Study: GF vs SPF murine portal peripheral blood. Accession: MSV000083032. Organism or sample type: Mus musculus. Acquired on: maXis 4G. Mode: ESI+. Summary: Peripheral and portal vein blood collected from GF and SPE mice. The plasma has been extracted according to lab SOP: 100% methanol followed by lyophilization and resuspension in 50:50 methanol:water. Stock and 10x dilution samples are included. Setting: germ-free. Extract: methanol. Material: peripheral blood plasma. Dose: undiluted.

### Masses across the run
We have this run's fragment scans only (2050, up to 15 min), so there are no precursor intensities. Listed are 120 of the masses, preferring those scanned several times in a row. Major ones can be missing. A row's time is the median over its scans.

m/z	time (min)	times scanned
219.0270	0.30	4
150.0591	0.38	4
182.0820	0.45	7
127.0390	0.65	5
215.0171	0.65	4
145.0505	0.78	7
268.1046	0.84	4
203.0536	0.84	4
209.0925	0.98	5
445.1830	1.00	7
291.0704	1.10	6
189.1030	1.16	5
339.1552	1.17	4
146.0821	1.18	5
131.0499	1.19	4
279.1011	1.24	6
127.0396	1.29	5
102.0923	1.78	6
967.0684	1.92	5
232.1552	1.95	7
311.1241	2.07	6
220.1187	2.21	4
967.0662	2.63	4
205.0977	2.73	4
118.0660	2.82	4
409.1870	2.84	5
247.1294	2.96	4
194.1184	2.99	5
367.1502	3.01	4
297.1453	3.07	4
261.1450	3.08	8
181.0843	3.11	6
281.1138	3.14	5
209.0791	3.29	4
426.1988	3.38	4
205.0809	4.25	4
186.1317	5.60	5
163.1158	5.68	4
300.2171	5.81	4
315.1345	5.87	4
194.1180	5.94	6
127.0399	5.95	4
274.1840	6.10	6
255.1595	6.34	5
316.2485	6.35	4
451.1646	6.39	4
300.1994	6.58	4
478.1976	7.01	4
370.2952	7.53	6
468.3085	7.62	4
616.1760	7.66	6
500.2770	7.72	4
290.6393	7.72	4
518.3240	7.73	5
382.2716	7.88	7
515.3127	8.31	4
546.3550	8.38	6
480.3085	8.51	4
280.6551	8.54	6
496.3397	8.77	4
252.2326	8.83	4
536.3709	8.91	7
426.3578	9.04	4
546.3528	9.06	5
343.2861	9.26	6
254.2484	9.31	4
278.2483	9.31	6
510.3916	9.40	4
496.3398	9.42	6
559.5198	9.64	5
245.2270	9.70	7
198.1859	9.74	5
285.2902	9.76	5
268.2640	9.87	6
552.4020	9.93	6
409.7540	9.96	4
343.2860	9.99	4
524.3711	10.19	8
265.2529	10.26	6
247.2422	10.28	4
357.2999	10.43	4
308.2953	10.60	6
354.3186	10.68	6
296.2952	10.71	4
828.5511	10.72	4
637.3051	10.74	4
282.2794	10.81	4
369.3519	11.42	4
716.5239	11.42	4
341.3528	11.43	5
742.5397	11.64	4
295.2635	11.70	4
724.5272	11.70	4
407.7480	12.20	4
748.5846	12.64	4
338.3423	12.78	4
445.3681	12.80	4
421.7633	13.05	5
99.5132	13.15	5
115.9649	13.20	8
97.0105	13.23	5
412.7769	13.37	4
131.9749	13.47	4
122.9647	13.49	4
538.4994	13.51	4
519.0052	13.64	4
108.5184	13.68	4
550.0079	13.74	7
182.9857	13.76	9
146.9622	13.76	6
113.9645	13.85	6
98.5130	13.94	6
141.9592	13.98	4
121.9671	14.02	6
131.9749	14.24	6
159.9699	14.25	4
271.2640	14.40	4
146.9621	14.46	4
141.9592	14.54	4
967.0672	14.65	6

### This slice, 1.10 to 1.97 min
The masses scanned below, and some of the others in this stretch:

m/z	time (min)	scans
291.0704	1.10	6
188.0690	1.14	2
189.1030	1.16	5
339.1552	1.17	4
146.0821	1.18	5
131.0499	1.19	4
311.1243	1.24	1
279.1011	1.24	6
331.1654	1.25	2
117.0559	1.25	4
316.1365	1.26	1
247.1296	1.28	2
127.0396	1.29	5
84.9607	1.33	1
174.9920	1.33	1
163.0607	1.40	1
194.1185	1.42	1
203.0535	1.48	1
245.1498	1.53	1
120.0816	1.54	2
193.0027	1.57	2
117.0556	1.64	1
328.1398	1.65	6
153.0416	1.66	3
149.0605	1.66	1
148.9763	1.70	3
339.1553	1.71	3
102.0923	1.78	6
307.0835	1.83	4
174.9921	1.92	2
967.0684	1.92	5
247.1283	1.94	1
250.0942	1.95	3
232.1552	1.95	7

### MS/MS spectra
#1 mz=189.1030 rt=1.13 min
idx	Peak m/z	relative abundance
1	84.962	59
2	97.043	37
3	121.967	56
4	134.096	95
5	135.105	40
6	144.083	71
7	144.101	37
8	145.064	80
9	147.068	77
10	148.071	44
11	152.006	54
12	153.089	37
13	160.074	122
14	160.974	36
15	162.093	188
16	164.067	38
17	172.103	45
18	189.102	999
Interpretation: Precursor loses HCN to 162.093, CH3NO to 144.083.

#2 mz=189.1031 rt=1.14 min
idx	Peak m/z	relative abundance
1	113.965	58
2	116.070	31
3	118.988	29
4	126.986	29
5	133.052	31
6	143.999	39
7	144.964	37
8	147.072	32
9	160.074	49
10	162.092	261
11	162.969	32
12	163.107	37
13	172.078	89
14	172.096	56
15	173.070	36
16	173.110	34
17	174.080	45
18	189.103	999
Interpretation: Precursor loses NH3 to 172.078, HCN to 162.092.

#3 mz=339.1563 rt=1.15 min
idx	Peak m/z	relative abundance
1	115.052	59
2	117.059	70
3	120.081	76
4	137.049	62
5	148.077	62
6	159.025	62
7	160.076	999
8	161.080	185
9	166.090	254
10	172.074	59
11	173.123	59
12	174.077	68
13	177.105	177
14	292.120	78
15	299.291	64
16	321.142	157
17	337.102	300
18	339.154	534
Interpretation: Precursor loses C6H10O5 to 177.105. Fragments with one fitting formula: 120.081 C8H10N+.

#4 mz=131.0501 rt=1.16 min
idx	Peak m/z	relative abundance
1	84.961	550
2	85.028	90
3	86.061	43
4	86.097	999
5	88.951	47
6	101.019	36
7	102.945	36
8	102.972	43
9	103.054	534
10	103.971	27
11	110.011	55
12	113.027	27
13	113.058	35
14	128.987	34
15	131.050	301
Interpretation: Fragments with one fitting formula: 103.054 C8H7+.

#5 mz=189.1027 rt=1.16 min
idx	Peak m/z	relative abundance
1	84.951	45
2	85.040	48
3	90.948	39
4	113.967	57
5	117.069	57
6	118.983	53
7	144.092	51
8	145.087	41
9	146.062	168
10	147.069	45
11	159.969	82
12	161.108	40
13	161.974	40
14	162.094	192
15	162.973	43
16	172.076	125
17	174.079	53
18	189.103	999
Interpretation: Best ion formula, uncertain: C11H13N2O+.

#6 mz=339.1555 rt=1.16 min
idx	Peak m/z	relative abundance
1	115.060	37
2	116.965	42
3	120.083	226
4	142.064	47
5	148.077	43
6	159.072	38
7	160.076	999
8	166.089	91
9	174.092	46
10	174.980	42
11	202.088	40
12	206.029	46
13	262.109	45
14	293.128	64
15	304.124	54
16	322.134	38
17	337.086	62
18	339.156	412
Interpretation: Best ion formula, uncertain: C16H23N2O6+. Confidence 0.52.
Peaks:
  339.156 C16H23N2O6+ precursor
  262.109 C14H16NO4+
  174.092 C11H12NO+
  160.076 C10H10NO+
  148.077 C9H10NO+
Structure candidates for C16H22N2O6 [M+H]+, most likely first:
  Oc1ccc2[nH]cc(CCNCC3(O)OCC(O)C(O)C3O)c2c1 (0.05)
  Desoxyfructo-serotonin, O=C(CNCCc1c[nH]c2ccc(O)cc12)C(O)C(O)C(O)CO (0.05)
  not listed (0.90)

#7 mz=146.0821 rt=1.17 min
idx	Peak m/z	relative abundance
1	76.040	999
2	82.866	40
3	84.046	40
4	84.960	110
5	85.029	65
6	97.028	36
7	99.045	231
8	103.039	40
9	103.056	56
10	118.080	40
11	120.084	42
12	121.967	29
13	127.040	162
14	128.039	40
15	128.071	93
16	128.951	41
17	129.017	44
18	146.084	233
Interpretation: Fragments with one fitting formula: 99.045 C5H7O2+, 85.029 C4H5O2+, 76.040 C2H6NO2+.

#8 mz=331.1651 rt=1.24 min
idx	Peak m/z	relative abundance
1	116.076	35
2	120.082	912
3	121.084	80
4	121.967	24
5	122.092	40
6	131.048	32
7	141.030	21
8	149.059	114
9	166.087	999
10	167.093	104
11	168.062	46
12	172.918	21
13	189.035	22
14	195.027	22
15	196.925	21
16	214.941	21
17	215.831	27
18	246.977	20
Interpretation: Phenylalanine, C9H11NO2, [2M+H]+, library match (level 2). SMILES NC(Cc1ccccc1)C(=O)O. Belongs to Organic acids and derivatives / Carboxylic acids and derivatives.
Peaks:
  166.087 C9H12NO2+
  120.082 C8H10N+ phenylalanine immonium

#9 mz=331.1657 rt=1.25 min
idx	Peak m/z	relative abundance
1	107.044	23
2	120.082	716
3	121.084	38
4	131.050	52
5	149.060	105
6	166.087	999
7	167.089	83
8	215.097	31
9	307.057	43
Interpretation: [2M+H]+ of Phenylalanine (C9H11NO2); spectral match. NC(Cc1ccccc1)C(=O)O. Class: Organic acids and derivatives > Carboxylic acids and derivatives.
Peaks:
  166.087 C9H12NO2+
  149.060 C9H9O2+ (*C(Cc1ccccc1)C(=O)O)
  131.050 C9H7O+
  120.082 C8H10N+ phenylalanine immonium

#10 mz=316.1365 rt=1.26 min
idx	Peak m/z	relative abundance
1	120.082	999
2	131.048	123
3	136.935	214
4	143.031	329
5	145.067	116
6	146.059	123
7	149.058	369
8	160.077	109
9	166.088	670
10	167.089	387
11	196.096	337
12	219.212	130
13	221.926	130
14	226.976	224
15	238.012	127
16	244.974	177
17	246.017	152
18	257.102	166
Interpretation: Composition C12H23NNaO7+; not identified further. Another ion of the same compound would help confirm this. Confidence 0.94.
Peaks:
  257.102 C12H17O6+
  196.096 C8H15NNaO3+
  166.088 C9H12NO2+
  160.077 C10H10NO+
  149.058 C7H10NaO2+
  120.082 C8H10N+

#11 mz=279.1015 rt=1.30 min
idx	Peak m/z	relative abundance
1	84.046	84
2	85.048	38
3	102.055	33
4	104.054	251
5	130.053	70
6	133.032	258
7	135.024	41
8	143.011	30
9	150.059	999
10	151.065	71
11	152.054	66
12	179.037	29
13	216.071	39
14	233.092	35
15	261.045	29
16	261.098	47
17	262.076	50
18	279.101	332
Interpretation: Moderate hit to gamma-Glutamylmethionine, CSCCC(N=C(O)CCC(N)C(=O)O)C(=O)O; C10H18N2O5S as [M+H]+. The formula is firmer than the structure. Compound class: Organic acids and derivatives > Carboxylic acids and derivatives.
Peaks:
  279.101 C10H19N2O5S+ precursor
  262.076 C10H16NO5S+
  216.071 C9H14NO3S+
  150.059 C5H12NO2S+
  133.032 C5H9O2S+
  104.054 C4H10NS+
  102.055 C4H8NO2+

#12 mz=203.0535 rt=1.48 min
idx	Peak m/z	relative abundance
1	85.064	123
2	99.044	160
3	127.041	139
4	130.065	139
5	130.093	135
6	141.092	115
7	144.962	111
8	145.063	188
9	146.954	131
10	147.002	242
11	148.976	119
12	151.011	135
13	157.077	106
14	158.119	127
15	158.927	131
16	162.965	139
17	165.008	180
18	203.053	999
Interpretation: Fragments with one fitting formula: 157.077 C10H9N2+.

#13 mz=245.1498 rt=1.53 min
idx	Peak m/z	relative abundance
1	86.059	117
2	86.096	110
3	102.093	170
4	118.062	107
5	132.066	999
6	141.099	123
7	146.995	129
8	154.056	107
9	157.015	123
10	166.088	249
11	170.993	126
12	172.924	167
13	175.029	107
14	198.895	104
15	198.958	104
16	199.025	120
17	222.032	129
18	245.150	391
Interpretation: Likely formula C11H20N2O4 ([M+H]+, ion C11H21N2O4+).

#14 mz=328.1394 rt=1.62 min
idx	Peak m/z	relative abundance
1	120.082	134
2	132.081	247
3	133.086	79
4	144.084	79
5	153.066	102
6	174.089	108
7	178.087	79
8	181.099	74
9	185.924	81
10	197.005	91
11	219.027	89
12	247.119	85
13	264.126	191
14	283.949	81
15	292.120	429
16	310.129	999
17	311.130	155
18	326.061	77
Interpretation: Composition C15H22NO7+; not identified further. Confidence 0.95.
Peaks:
  310.129 C15H20NO6+
  292.120 C15H18NO5+
  247.119 C11H19O6+
  178.087 C10H12NO2+
  132.081 C9H10N+
  120.082 C8H10N+

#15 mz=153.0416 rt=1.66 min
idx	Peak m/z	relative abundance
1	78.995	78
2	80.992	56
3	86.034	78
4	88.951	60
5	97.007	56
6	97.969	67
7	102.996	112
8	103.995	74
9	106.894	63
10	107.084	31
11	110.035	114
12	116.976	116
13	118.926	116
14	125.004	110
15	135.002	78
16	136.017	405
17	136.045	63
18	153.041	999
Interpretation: Precursor loses NH3 to 136.017. Fragments with one fitting formula: 110.035 C4H4N3O+.

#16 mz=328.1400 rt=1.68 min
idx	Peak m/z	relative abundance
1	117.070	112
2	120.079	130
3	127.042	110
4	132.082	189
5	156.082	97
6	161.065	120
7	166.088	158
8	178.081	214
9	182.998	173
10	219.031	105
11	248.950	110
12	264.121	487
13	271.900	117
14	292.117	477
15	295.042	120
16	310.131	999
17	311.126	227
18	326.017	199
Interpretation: Best ion formula, uncertain: C15H22NO7+. Confidence 0.52.
Peaks:
  310.131 C15H20NO6+
  166.088 C9H12NO2+
  156.082 C11H10N+
  132.082 C9H10N+
  127.042 C9H5N+•
  117.070 C9H9+

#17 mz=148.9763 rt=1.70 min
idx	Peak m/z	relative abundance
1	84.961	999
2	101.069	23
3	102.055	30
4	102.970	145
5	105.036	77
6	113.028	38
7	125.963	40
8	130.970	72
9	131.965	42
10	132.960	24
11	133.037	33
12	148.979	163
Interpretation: Likely iron adduct ion: FeC2H7NO3+. Confidence 0.96.

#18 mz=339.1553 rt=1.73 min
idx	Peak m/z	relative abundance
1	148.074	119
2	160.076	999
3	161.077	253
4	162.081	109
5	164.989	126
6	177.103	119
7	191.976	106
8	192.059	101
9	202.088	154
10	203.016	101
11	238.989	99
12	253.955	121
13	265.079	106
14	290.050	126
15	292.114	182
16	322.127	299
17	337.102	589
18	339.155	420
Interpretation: Best ion formula, uncertain: C16H23N2O6+.

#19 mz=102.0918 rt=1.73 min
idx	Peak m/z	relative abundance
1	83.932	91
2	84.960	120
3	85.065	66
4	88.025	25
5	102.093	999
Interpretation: Best ion formula, uncertain: C5H12NO+. A better scan would help confirm this.

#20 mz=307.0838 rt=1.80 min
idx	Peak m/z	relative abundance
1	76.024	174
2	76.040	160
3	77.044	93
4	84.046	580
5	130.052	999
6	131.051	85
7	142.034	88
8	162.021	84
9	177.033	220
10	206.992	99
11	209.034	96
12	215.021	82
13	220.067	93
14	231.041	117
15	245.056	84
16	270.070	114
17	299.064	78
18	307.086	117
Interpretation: Fragments with one fitting formula: 84.046 C4H6NO+, 76.040 C2H6NO2+. Commonly read as 84.046 (glutamate or glutamine fragment), though other structures fit.

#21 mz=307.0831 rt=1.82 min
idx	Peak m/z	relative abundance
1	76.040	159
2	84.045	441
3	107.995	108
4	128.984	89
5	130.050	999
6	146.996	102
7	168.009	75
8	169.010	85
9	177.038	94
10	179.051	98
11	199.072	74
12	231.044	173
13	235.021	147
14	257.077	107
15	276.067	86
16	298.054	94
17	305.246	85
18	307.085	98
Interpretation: Fragments with one fitting formula: 84.045 C4H6NO+, 76.040 C2H6NO2+. Commonly read as 84.045 (glutamate or glutamine fragment), though other structures fit.

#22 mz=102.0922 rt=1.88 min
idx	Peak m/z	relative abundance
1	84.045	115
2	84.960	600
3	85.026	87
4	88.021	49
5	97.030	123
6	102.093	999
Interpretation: Unassigned.

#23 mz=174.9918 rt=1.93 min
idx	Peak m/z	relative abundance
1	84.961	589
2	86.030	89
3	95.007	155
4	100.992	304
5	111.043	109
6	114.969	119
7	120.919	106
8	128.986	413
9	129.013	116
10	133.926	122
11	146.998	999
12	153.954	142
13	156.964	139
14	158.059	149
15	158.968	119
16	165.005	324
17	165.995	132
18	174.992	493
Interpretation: Likely calcium adduct ion: CaC4H7O5+. A better scan would help confirm this. Confidence 0.81.

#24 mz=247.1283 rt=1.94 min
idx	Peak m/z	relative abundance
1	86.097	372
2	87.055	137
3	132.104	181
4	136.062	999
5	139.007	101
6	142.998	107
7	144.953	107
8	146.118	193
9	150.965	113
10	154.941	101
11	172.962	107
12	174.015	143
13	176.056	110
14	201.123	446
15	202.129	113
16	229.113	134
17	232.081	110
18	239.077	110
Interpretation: Precursor loses CH2O2 to 201.123. Fragments with one fitting formula: 87.055 C3H7N2O+, 86.097 C5H12N+. Commonly read as 86.097 (leucine or isoleucine immonium), though other structures fit.

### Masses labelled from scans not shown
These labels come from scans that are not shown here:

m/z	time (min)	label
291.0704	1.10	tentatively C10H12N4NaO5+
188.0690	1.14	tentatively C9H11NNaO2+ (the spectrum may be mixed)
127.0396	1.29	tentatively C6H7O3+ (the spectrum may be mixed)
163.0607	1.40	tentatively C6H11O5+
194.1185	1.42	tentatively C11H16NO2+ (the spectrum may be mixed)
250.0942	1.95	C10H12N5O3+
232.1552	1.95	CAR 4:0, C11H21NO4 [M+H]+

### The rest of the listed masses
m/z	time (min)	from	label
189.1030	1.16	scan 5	tentatively C11H13N2O+
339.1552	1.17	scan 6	tentatively C16H23N2O6+
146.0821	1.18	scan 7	unassigned
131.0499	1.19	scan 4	unassigned
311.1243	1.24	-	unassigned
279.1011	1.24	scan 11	tentatively gamma-Glutamylmethionine or an isomer, C10H18N2O5S [M+H]+
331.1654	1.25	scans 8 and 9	putatively Phenylalanine, C9H11NO2 [2M+H]+
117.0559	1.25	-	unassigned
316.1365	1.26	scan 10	probably C12H23NNaO7+
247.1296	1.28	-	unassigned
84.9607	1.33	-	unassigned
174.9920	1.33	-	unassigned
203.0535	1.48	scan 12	unassigned
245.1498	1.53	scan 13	probably C11H20N2O4 [M+H]+
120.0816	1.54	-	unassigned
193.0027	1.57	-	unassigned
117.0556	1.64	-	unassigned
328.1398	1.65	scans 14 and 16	C15H22NO7+
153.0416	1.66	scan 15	unassigned
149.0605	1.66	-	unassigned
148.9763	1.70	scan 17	probably an iron adduct ion
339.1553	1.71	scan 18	tentatively C16H23N2O6+
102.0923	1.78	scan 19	tentatively C5H12NO+
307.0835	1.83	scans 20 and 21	unassigned
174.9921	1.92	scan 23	probably a calcium adduct ion
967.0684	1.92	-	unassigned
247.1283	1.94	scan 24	unassigned